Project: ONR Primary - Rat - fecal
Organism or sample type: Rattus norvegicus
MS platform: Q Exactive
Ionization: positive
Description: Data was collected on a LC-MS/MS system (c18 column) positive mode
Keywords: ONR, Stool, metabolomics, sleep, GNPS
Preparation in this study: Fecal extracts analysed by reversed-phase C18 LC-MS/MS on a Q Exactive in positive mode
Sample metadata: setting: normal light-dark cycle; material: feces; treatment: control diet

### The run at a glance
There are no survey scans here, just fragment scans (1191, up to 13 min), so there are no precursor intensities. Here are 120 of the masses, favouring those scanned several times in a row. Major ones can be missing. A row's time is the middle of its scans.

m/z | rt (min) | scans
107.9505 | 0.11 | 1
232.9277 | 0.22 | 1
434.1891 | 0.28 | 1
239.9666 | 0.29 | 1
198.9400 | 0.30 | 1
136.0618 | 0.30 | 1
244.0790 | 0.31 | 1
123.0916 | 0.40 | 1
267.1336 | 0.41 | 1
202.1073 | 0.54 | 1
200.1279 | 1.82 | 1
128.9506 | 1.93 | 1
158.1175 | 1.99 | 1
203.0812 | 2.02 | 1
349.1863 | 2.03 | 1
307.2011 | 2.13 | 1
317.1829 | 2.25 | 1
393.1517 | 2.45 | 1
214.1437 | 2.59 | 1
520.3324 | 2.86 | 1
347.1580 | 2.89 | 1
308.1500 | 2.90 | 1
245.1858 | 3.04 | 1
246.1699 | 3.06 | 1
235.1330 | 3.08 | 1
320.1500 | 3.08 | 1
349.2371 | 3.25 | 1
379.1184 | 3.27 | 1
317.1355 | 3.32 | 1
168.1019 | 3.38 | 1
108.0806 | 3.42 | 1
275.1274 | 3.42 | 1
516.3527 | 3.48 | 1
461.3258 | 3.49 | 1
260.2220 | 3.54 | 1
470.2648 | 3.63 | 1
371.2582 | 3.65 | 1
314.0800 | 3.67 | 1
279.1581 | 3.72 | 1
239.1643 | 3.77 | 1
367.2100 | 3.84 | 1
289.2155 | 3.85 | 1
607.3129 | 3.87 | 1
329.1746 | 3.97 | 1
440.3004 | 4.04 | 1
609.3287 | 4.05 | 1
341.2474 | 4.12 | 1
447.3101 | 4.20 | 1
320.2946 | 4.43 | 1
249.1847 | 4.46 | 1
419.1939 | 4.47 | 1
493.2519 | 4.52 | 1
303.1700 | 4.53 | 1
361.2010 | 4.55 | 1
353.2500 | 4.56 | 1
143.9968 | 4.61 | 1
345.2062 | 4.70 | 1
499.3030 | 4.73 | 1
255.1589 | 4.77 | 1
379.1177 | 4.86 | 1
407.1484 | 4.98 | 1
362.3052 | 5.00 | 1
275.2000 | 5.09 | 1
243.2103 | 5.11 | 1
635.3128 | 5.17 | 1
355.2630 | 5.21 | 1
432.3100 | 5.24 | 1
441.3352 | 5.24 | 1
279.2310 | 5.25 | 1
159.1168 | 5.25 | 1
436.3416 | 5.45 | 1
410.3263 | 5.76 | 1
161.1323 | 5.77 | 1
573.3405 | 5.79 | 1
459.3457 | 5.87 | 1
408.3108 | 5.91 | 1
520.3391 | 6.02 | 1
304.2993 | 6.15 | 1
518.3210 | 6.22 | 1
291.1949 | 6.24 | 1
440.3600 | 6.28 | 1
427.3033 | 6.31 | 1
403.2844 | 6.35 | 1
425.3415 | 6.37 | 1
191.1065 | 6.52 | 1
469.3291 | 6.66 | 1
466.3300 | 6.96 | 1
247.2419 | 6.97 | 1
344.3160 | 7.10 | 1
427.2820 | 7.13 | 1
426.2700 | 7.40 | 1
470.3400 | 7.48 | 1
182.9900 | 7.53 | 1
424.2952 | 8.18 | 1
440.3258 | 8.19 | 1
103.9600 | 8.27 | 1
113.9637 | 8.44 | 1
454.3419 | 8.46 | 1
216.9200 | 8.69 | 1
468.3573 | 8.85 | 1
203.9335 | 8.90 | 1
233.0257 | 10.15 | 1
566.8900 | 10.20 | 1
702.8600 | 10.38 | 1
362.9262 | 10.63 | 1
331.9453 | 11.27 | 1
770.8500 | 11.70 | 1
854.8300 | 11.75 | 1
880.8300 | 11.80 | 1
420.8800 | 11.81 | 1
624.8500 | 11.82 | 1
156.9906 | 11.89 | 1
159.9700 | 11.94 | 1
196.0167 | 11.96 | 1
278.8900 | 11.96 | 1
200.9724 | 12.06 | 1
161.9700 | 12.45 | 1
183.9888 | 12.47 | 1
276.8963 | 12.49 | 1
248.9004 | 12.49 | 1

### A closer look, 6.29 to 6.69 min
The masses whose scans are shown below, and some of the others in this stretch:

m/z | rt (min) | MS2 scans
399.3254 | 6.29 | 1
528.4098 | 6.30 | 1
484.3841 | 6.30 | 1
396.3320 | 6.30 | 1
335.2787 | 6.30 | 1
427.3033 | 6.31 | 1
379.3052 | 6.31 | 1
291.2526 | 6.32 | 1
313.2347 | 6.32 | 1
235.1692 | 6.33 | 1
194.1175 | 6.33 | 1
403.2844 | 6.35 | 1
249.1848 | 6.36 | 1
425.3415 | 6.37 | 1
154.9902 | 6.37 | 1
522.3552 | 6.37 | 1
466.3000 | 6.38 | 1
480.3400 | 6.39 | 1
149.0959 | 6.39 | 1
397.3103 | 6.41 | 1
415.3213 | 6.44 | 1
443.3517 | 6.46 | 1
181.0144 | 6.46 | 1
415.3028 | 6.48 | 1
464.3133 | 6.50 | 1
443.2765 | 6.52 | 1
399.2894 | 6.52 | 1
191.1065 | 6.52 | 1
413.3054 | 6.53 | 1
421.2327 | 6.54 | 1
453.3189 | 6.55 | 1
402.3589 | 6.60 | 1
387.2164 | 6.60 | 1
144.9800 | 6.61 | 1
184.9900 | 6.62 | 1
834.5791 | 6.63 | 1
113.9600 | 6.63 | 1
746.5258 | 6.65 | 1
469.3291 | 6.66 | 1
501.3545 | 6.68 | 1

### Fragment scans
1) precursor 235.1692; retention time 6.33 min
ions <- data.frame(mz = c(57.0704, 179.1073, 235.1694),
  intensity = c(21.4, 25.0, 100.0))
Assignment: [M+H]+ of C15H22O2, probably 3,5-Ditert-butyl-4-hydroxybenzaldehyde, CC(C)(C)c1cc(C=O)cc(C(C)(C)C)c1O. Confidence 0.88.
Structure candidates for C15H22O2 [M+H]+, most likely first:
  3,5-Ditert-butyl-4-hydroxybenzaldehyde, CC(C)(C)c1cc(C=O)cc(C(C)(C)C)c1O, p=0.88
  3,5-Di-tert-butylsalicylaldehyde, CC(C)(C)c1cc(C=O)c(O)c(C(C)(C)C)c1, p=0.06
  not listed, p=0.06
Assigned peaks:
  57.0704 = C4H9+ (piece *C(C)(C)C)
  179.1073 = C11H15O2+ (piece *c1cc(C=O)cc(C(C)(C)C)c1O)
  235.1694 = C15H23O2+ precursor

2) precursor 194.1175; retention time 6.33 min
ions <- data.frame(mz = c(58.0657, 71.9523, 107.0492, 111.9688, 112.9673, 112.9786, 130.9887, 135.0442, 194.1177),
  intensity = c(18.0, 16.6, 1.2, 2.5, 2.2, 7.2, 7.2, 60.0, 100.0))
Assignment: Ion C11H16NO2+, likely [M]+ of C11H16NO2; structure open. Confidence 0.81.
Structure candidates for C11H16NO2 [M]+, most likely first:
  (4-carboxyphenyl)methyl-trimethylazanium, C[N+](C)(C)Cc1ccc(C(=O)O)cc1, p=0.48
  (3-carboxyphenyl)methyl-trimethylazanium, C[N+](C)(C)Cc1cccc(C(=O)O)c1, p=0.03
  not listed, p=0.49
Assigned peaks:
  58.0657 = C3H8N+ loss of C8H8O2
  135.0442 = C8H7O2+ loss of C3H9N
  194.1177 = C11H16NO2+ precursor

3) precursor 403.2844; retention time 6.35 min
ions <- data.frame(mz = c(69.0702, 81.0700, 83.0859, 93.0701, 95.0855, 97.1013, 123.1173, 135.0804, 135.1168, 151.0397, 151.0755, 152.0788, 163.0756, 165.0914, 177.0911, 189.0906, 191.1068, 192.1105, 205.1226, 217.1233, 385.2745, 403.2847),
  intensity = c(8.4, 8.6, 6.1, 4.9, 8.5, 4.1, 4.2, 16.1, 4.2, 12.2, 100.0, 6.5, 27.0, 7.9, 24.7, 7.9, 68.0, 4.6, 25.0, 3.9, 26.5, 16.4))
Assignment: Composition C25H39O4+; not identified further. Confidence 0.99.
Assigned peaks:
  69.0702 = C5H9+
  81.0700 = C6H9+
  83.0859 = C6H11+
  93.0701 = C7H9+
  95.0855 = C7H11+
  97.1013 = C7H13+
  123.1173 = C9H15+
  135.0804 = C9H11O+
  135.1168 = C10H15+
  151.0397 = C8H7O3+
  151.0755 = C9H11O2+
  163.0756 = C10H11O2+
  165.0914 = C10H13O2+
  177.0911 = C11H13O2+
  189.0906 = C12H13O2+
  191.1068 = C12H15O2+
  205.1226 = C13H17O2+ loss of C12H22O2
  385.2745 = C25H37O3+ loss of H2O
  403.2847 = C25H39O4+ precursor

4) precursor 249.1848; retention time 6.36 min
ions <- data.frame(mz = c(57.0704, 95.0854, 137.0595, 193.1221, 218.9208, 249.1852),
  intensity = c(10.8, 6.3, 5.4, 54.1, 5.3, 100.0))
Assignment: [M+H]+ of C16H24O2, probably 3',5'-Bis(tert-butyl)-4'-hydroxyacetophenone, CC(=O)c1cc(C(C)(C)C)c(O)c(C(C)(C)C)c1. Confidence 0.75.
Structure candidates for C16H24O2 [M+H]+, most likely first:
  3',5'-Bis(tert-butyl)-4'-hydroxyacetophenone, CC(=O)c1cc(C(C)(C)C)c(O)c(C(C)(C)C)c1, p=0.75
  1-(3,5-ditert-butyl-2-hydroxyphenyl)ethanone, CC(=O)c1cc(C(C)(C)C)cc(C(C)(C)C)c1O, p=0.03
  7-tert-butyl-2,2,8-trimethyl-3,4-dihydrochromen-6-ol, Cc1c2c(cc(O)c1C(C)(C)C)CCC(C)(C)O2, p=0.03
  not listed, p=0.19
Assigned peaks:
  57.0704 = C4H9+ (piece *C(C)(C)C)
  95.0854 = C7H11+ loss of C9H14O2
  137.0595 = C8H9O2+ loss of C8H16
  193.1221 = C12H17O2+ (piece *c1cc(C(C)=O)cc(C(C)(C)C)c1O)
  249.1852 = C16H25O2+ precursor

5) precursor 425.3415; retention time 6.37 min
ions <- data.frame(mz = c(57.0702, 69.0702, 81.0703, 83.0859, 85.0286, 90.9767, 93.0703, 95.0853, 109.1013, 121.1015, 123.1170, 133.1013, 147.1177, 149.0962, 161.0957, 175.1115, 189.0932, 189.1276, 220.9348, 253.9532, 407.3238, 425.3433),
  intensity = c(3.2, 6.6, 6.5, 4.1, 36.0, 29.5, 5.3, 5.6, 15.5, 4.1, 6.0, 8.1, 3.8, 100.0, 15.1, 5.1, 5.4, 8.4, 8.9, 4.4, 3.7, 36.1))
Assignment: Ion C29H45O2+, likely [M+H]+ of C29H44O2; structure open. Confidence 0.75.
Structure candidates for C29H44O2 [M+H]+, most likely first:
  alpha-Tocotrienol, CC(C)=CCCC(C)=CCCC(C)=CCCC1(C)CCc2c(C)c(O)c(C)c(C)c2O1, p=0.45
  CC(=CCCC(C)=CCCC(C)=CCCC1(C)CCc2c(C)cc(C)c(C)c2O1)CO (in silico), p=0.03
  not listed, p=0.52
Assigned peaks:
  69.0702 = C5H9+
  81.0703 = C6H9+
  83.0859 = C6H11+
  85.0286 = C4H5O2+
  93.0703 = C7H9+
  95.0853 = C7H11+
  109.1013 = C8H13+
  121.1015 = C9H13+
  123.1170 = C9H15+
  133.1013 = C10H13+
  149.0962 = C10H13O+
  161.0957 = C11H13O+
  175.1115 = C12H15O+
  189.1276 = C13H17O+
  425.3433 = C29H45O2+ precursor

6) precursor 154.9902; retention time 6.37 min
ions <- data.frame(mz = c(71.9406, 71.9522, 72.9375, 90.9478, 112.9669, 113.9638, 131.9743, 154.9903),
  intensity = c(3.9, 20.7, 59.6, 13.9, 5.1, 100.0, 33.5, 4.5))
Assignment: Likely inorganic or metal-containing ion. Confidence 0.80.

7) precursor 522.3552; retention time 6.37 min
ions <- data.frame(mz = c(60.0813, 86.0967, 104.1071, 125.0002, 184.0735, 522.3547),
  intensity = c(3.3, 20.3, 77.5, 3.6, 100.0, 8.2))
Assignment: Fragments are those of a lysophosphatidylcholine. Mass fits LPC 18:1, C26H52NO7P, as [M+H]+. The chain is known only by its carbons and double bonds.
Assigned peaks:
  86.0967 = C5H12N+
  104.1071 = C5H14NO+
  184.0735 = C5H15NO4P+
  522.3547 = C26H53NO7P+ precursor

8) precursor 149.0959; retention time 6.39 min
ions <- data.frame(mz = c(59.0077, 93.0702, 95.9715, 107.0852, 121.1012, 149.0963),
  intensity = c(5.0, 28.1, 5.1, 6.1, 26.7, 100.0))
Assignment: Ion C10H13O+, likely [M+H]+ of C10H12O; structure open. Confidence 0.73.
Structure candidates for C10H12O [M+H]+, most likely first:
  6a-methyl-1-methylidene-5,6-dihydro-4H-pentalen-2-one, C=C1C(=O)C=C2CCCC12C, p=0.09
  3,4-bis(ethenyl)cyclohex-3-en-1-one, C=CC1=C(C=C)CC(=O)CC1, p=0.07
  5-methylnona-1,4,6,8-tetraen-3-one, C=CC=CC(C)=CC(=O)C=C, p=0.06
  not listed, p=0.78
Assigned peaks:
  93.0702 = C7H9+ loss of C3H4O
  107.0852 = C8H11+ loss of C2H2O
  121.1012 = C9H13+ loss of CO
  149.0963 = C10H13O+ precursor

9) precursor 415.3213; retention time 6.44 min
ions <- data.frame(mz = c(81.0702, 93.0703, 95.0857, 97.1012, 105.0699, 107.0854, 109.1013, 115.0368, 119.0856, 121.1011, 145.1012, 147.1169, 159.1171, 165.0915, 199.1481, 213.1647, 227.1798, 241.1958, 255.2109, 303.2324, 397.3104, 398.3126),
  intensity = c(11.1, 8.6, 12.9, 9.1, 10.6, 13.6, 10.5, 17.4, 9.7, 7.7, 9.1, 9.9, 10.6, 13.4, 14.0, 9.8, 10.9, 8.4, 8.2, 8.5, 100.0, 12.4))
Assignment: Composition C27H43O3+; not identified further. Confidence 0.99.
Assigned peaks:
  81.0702 = C6H9+
  93.0703 = C7H9+
  95.0857 = C7H11+
  97.1012 = C7H13+
  105.0699 = C8H9+
  107.0854 = C8H11+
  109.1013 = C8H13+
  119.0856 = C9H11+
  121.1011 = C9H13+
  145.1012 = C11H13+
  147.1169 = C11H15+
  159.1171 = C12H15+
  165.0915 = C10H13O2+
  199.1481 = C15H19+
  213.1647 = C16H21+
  227.1798 = C17H23+ loss of C10H20O3
  241.1958 = C18H25+ loss of C9H18O3
  255.2109 = C19H27+ loss of C8H16O3
  303.2324 = C20H31O2+ loss of C7H12O
  397.3104 = C27H41O2+ loss of H2O

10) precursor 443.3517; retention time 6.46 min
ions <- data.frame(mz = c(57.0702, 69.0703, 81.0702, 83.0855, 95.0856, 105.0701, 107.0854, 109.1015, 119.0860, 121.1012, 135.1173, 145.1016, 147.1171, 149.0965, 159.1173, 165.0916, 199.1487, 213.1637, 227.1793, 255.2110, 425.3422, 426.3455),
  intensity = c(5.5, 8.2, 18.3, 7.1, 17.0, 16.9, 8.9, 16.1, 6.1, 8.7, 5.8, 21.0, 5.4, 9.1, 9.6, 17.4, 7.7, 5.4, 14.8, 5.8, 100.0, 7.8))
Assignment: Composition C29H47O3+; not identified further. Confidence 0.99.
Assigned peaks:
  57.0702 = C4H9+
  69.0703 = C5H9+
  81.0702 = C6H9+
  83.0855 = C6H11+
  95.0856 = C7H11+
  105.0701 = C8H9+
  107.0854 = C8H11+
  109.1015 = C8H13+
  119.0860 = C9H11+
  121.1012 = C9H13+
  135.1173 = C10H15+
  145.1016 = C11H13+
  147.1171 = C11H15+
  149.0965 = C10H13O+
  159.1173 = C12H15+
  165.0916 = C10H13O2+
  199.1487 = C15H19+
  213.1637 = C16H21+
  227.1793 = C17H23+
  255.2110 = C19H27+ loss of C10H20O3
  425.3422 = C29H45O2+ loss of H2O

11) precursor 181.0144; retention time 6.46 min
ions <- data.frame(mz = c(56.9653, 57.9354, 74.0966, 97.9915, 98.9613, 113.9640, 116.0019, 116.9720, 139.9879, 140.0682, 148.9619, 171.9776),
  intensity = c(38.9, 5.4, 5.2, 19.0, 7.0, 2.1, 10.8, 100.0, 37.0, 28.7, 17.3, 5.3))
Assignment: Likely inorganic or metal-containing ion. Confidence 0.80.

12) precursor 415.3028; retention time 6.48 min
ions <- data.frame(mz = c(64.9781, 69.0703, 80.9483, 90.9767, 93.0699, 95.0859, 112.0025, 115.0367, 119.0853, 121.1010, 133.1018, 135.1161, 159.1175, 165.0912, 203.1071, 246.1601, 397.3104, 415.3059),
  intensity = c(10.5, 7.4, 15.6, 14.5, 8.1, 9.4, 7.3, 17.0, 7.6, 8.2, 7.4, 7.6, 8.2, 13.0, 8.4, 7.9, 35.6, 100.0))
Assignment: By mass alone: 159.1175 C12H15+, 133.1018 C10H13+, 121.1010 C9H13+, 119.0853 C9H11+, 112.0025 C4H2NO3+, 95.0859 C7H11+, 93.0699 C7H9+, 69.0703 C5H9+.

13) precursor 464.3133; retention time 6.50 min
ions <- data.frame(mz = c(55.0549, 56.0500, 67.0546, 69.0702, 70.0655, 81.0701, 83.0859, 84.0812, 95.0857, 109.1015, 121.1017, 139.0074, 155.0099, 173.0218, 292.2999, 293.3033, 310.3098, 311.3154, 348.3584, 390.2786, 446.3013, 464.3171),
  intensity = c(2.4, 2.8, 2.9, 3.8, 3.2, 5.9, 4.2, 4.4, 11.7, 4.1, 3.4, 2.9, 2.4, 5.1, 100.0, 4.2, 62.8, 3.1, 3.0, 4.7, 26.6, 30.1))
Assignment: Ion C23H47NO6P+, likely [M+H]+ of C23H46NO6P; structure open. Confidence 0.98.
Structure candidates for C23H46NO6P [M+H]+, most likely first:
  CCCCCC=CCC=CCCCCCCCCNCCOP(=O)(O)OCC(O)CO (in silico), p=0.13
  not listed, p=0.87
Assigned peaks:
  81.0701 = C6H9+
  83.0859 = C6H11+
  84.0812 = C5H10N+
  95.0857 = C7H11+
  109.1015 = C8H13+
  173.0218 = C3H10O6P+
  292.2999 = C20H38N+ loss of C3H9O6P
  310.3098 = C20H40NO+ loss of C3H7O5P
  390.2786 = C20H41NO4P+ loss of C3H6O2
  446.3013 = C23H45NO5P+ loss of H2O
  464.3171 = C23H47NO6P+ precursor

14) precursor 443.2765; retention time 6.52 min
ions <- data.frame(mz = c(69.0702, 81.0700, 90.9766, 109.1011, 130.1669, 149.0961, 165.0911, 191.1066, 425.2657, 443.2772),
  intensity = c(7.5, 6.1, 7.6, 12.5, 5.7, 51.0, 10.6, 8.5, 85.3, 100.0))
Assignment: Ion C25H40NaO5+, likely [M+Na]+ of C25H40O5; structure open. Confidence 0.88.
Assigned peaks:
  69.0702 = C5H9+
  81.0700 = C6H9+
  109.1011 = C8H13+
  149.0961 = C10H13O+
  165.0911 = C10H13O2+
  191.1066 = C12H15O2+
  425.2657 = C25H38NaO4+ loss of H2O
  443.2772 = C25H40NaO5+ precursor

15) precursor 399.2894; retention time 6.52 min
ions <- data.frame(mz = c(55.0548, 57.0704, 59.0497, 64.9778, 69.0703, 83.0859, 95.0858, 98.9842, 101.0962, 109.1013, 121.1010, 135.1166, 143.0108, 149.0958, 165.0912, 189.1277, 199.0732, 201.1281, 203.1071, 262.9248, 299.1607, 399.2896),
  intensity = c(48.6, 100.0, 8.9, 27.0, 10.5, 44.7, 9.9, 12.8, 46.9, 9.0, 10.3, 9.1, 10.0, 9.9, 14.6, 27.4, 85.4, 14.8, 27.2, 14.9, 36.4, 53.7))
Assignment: Ion formula probably C26H39O3+. Confidence 0.75.
Assigned peaks:
  55.0548 = C4H7+
  57.0704 = C4H9+
  59.0497 = C3H7O+
  69.0703 = C5H9+
  83.0859 = C6H11+
  95.0858 = C7H11+
  101.0962 = C6H13O+
  109.1013 = C8H13+
  121.1010 = C9H13+
  135.1166 = C10H15+
  149.0958 = C10H13O+
  165.0912 = C10H13O2+
  189.1277 = C13H17O+
  201.1281 = C14H17O+ loss of C12H22O2
  203.1071 = C13H15O2+ loss of C13H24O
  399.2896 = C26H39O3+ precursor

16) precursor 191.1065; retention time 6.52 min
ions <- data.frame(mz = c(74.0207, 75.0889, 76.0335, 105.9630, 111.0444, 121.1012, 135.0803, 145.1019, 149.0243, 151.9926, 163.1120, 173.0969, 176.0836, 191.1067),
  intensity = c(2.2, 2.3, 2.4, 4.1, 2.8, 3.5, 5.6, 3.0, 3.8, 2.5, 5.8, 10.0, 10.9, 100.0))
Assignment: Composition C12H15O2+; not identified further. Confidence 1.00.
Assigned peaks:
  111.0444 = C6H7O2+ loss of C6H8
  121.1012 = C9H13+ loss of C3H2O2
  135.0803 = C9H11O+ loss of C3H4O
  145.1019 = C11H13+ loss of CH2O2
  163.1120 = C11H15O+ loss of CO
  173.0969 = C12H13O+ loss of H2O
  176.0836 = C11H12O2+•
  191.1067 = C12H15O2+ precursor

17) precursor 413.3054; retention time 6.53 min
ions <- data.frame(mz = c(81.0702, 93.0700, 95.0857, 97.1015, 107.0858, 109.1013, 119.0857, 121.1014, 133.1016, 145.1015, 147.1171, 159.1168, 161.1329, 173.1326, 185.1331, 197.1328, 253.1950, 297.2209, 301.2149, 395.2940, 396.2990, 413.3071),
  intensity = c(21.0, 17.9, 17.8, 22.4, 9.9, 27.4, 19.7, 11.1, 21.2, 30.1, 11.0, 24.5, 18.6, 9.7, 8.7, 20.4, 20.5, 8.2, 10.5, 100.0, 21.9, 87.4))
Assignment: Composition C27H41O3+; not identified further. Confidence 1.00. Likely class: Steroids and steroid derivatives.
Assigned peaks:
  81.0702 = C6H9+
  93.0700 = C7H9+
  95.0857 = C7H11+
  97.1015 = C7H13+
  107.0858 = C8H11+
  109.1013 = C8H13+
  119.0857 = C9H11+
  121.1014 = C9H13+
  133.1016 = C10H13+
  145.1015 = C11H13+
  147.1171 = C11H15+
  159.1168 = C12H15+
  161.1329 = C12H17+
  173.1326 = C13H17+
  185.1331 = C14H17+
  197.1328 = C15H17+
  253.1950 = C19H25+ loss of C8H16O3
  297.2209 = C21H29O+ loss of C6H12O2
  395.2940 = C27H39O2+ loss of H2O
  413.3071 = C27H41O3+ precursor

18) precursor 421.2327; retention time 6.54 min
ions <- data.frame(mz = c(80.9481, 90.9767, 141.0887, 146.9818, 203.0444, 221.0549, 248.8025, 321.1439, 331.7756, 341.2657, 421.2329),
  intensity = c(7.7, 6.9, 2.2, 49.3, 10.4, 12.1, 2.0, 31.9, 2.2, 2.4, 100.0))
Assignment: Ion C18H39NaO7P+, likely [M+Na]+ of C18H39O7P; structure open. Confidence 0.99. Likely class: Organic phosphoric acids and derivatives.
Structure candidates for C18H39O7P [M+Na]+, most likely first:
  Tri(butoxyethyl)phosphate, CCCCOCCOP(=O)(OCCOCCCC)OCCOCCCC, p=0.17
  not listed, p=0.83
Assigned peaks:
  141.0887 = C6H14NaO2+
  146.9818 = C2H5NaO4P+
  203.0444 = C6H13NaO4P+
  221.0549 = C6H15NaO5P+
  321.1439 = C12H27NaO6P+ loss of C6H12O
  341.2657 = C18H38NaO4+ loss of HPO3
  421.2329 = C18H39NaO7P+ precursor

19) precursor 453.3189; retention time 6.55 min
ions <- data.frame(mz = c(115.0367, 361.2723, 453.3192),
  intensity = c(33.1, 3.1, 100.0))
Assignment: Ion C24H46NaO6+, likely [M+Na]+ of C24H46O6; structure open. A better scan would help confirm this. Confidence 0.92.
Assigned peaks:
  115.0367 = C3H8NaO3+
  453.3192 = C24H46NaO6+ precursor

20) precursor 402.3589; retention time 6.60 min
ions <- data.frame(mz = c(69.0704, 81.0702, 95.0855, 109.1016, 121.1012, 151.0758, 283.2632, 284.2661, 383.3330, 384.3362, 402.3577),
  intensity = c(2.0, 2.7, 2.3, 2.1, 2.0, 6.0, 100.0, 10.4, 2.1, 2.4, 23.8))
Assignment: Tentatively 2-hexadecanoyloxyethyl-bis(2-hydroxyethyl)-methylazanium, CCCCCCCCCCCCCCCC(=O)OCC[N+](C)(CCO)CCO or a related isomer (C23H48NO4, [M]+). Confidence 0.69.
Assigned peaks:
  151.0758 = C9H11O2+
  283.2632 = C18H35O2+ loss of C5H13NO2
  402.3577 = C23H48NO4+ precursor

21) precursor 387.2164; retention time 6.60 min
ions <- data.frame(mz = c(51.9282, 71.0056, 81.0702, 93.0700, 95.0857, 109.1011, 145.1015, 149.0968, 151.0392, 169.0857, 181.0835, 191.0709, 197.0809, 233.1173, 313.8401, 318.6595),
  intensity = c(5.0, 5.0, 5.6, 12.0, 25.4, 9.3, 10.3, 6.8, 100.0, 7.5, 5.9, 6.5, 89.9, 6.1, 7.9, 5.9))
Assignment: Formula candidates: C23H31O5+, score 0.89. Under C23H31O5+: fragments: 233.1173 C14H17O3+, 197.0809 C10H13O4+, 191.0709 C11H11O3+, 169.0857 C9H13O3+, 151.0392 C8H7O3+, 149.0968 C10H13O+, 145.1015 C11H13+, 109.1011 C8H13+, 95.0857 C7H11+, 93.0700 C7H9+, 81.0702 C6H9+.

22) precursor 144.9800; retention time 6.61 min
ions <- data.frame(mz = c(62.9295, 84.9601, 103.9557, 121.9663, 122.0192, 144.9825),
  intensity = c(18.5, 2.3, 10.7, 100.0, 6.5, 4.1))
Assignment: Likely inorganic or metal-containing ion. Confidence 0.80.

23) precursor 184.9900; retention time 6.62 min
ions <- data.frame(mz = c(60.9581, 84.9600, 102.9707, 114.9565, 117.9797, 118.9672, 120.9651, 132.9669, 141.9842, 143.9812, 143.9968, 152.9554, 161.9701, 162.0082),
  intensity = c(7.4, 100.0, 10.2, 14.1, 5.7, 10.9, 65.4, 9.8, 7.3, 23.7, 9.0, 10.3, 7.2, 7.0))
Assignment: Likely inorganic or metal-containing ion. Confidence 0.80.

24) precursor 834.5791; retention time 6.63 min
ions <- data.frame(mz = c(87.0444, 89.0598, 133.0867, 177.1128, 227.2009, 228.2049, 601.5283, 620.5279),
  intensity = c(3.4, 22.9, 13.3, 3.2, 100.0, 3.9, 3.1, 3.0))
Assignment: Likely CCCCCCCCCCCC(=O)OCCOCCOCCOCCOCCOCCOCCOCCOCCOCCOCCOCCOCCOCCO or a close isomer (C40H80O16, [M+NH4]+). Confidence 0.75.
Assigned peaks:
  89.0598 = C4H9O2+
  133.0867 = C6H13O3+
  227.2009 = C14H27O2+

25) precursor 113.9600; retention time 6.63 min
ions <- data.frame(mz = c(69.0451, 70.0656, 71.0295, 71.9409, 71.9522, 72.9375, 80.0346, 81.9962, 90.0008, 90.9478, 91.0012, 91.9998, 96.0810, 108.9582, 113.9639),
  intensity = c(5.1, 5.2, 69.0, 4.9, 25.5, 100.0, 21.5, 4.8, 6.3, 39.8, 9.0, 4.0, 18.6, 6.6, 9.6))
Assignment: No confident match or formula.

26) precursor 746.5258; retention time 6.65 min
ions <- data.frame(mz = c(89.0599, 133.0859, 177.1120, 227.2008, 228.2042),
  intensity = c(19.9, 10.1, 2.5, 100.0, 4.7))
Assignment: Likely CCCCCCCCCCCC(=O)OCCOCCOCCOCCOCCOCCOCCOCCOCCOCCOCCOCCO or a close isomer (C36H72O14, [M+NH4]+). Confidence 0.71.
Assigned peaks:
  89.0599 = C4H9O2+
  133.0859 = C6H13O3+
  227.2008 = C14H27O2+

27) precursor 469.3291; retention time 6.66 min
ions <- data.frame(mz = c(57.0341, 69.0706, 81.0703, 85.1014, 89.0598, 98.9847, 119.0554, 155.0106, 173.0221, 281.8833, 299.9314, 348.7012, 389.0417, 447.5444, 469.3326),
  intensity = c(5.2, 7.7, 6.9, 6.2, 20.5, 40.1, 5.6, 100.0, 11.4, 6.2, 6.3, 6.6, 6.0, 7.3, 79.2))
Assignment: Formula candidates: C23H50O7P+, score 0.51. Top candidate: [M+H]+ of C23H49O7P. Under C23H50O7P+: assigned product ions: 173.0221 C3H10O6P+, 155.0106 C3H8O5P+, 98.9847 H4O4P+, 89.0598 C4H9O2+, 85.1014 C6H13+, 81.0703 C6H9+, 69.0706 C5H9+, 57.0341 C3H5O+.

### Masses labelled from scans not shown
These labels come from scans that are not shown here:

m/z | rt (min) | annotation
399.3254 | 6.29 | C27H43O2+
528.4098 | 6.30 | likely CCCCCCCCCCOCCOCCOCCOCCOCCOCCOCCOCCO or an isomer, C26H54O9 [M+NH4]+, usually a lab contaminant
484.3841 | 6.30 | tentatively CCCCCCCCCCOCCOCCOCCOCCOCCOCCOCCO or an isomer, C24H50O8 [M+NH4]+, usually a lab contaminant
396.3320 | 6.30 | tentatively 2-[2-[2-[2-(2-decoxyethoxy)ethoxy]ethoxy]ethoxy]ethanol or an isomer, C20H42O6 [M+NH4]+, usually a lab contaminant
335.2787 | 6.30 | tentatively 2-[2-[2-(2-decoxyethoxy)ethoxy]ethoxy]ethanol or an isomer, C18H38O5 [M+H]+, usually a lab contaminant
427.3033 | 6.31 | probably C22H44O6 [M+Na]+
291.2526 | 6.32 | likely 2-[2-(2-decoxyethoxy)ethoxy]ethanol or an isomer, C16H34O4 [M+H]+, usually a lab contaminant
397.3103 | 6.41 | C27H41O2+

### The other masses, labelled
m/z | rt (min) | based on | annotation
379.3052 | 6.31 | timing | probably [M+H]+ of the molecule that gives 396.3320 (C20H42O6), usually a lab contaminant
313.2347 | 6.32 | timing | probably [M+Na]+ of the molecule that gives 291.2526 (likely 2-[2-(2-decoxyethoxy)ethoxy]ethanol or an isomer), usually a lab contaminant
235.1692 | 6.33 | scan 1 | likely 3,5-Ditert-butyl-4-hydroxybenzaldehyde, C15H22O2 [M+H]+, usually a lab contaminant
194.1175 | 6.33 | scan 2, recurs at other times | probably C11H16NO2 [M]+ (perhaps background, or a peak's tail)
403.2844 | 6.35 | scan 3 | C25H39O4+
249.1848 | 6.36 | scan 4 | likely 3',5'-Bis(tert-butyl)-4'-hydroxyacetophenone, C16H24O2 [M+H]+, usually a lab contaminant
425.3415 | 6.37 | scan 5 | probably C29H44O2 [M+H]+
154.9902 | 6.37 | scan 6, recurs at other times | probably an inorganic or metal-containing ion (perhaps background, or a peak's tail)
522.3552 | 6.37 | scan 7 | LPC 18:1, C26H52NO7P [M+H]+
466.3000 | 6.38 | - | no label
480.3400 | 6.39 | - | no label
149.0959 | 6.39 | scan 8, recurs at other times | probably C10H12O [M+H]+ (perhaps background, or a peak's tail)
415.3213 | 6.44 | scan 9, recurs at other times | C27H43O3+ (perhaps background, or a peak's tail)
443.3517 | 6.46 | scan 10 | C29H47O3+
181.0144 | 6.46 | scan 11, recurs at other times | probably an inorganic or metal-containing ion (perhaps background, or a peak's tail)
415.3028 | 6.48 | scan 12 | no label
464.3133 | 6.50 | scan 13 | probably C23H46NO6P [M+H]+
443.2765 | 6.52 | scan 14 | probably C25H40O5 [M+Na]+
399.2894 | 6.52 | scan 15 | tentatively C26H39O3+
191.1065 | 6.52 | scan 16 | C12H15O2+
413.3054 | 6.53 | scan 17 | C27H41O3+
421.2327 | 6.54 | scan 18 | probably C18H39O7P [M+Na]+
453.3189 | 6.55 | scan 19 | probably C24H46O6 [M+Na]+
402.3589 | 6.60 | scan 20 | tentatively 2-hexadecanoyloxyethyl-bis(2-hydroxyethyl)-methylazanium or an isomer, C23H48NO4 [M]+, usually a lab contaminant
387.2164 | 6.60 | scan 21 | no label
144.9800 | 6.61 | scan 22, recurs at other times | probably an inorganic or metal-containing ion (perhaps background, or a peak's tail)
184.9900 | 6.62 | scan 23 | probably an inorganic or metal-containing ion
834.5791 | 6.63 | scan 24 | likely CCCCCCCCCCCC(=O)OCCOCCOCCOCCOCCOCCOCCOCCOCCOCCOCCOCCOCCOCCO or an isomer, C40H80O16 [M+NH4]+, usually a lab contaminant
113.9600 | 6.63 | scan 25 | no label
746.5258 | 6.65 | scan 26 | likely CCCCCCCCCCCC(=O)OCCOCCOCCOCCOCCOCCOCCOCCOCCOCCOCCOCCO or an isomer, C36H72O14 [M+NH4]+, usually a lab contaminant
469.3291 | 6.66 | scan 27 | no label
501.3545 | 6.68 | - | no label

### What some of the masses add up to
- At 6.30 min, 2 masses probably come from one molecule, tentatively 2-[2-[2-[2-(2-decoxyethoxy)ethoxy]ethoxy]ethoxy]ethanol or an isomer (C20H42O6), usually a lab contaminant: 396.3320 [M+NH4]+ and 379.3052 [M+H]+.
- At 6.32 min, 2 masses probably come from one molecule, likely 2-[2-(2-decoxyethoxy)ethoxy]ethanol or an isomer (C16H34O4), usually a lab contaminant: 291.2526 [M+H]+ and 313.2347 [M+Na]+.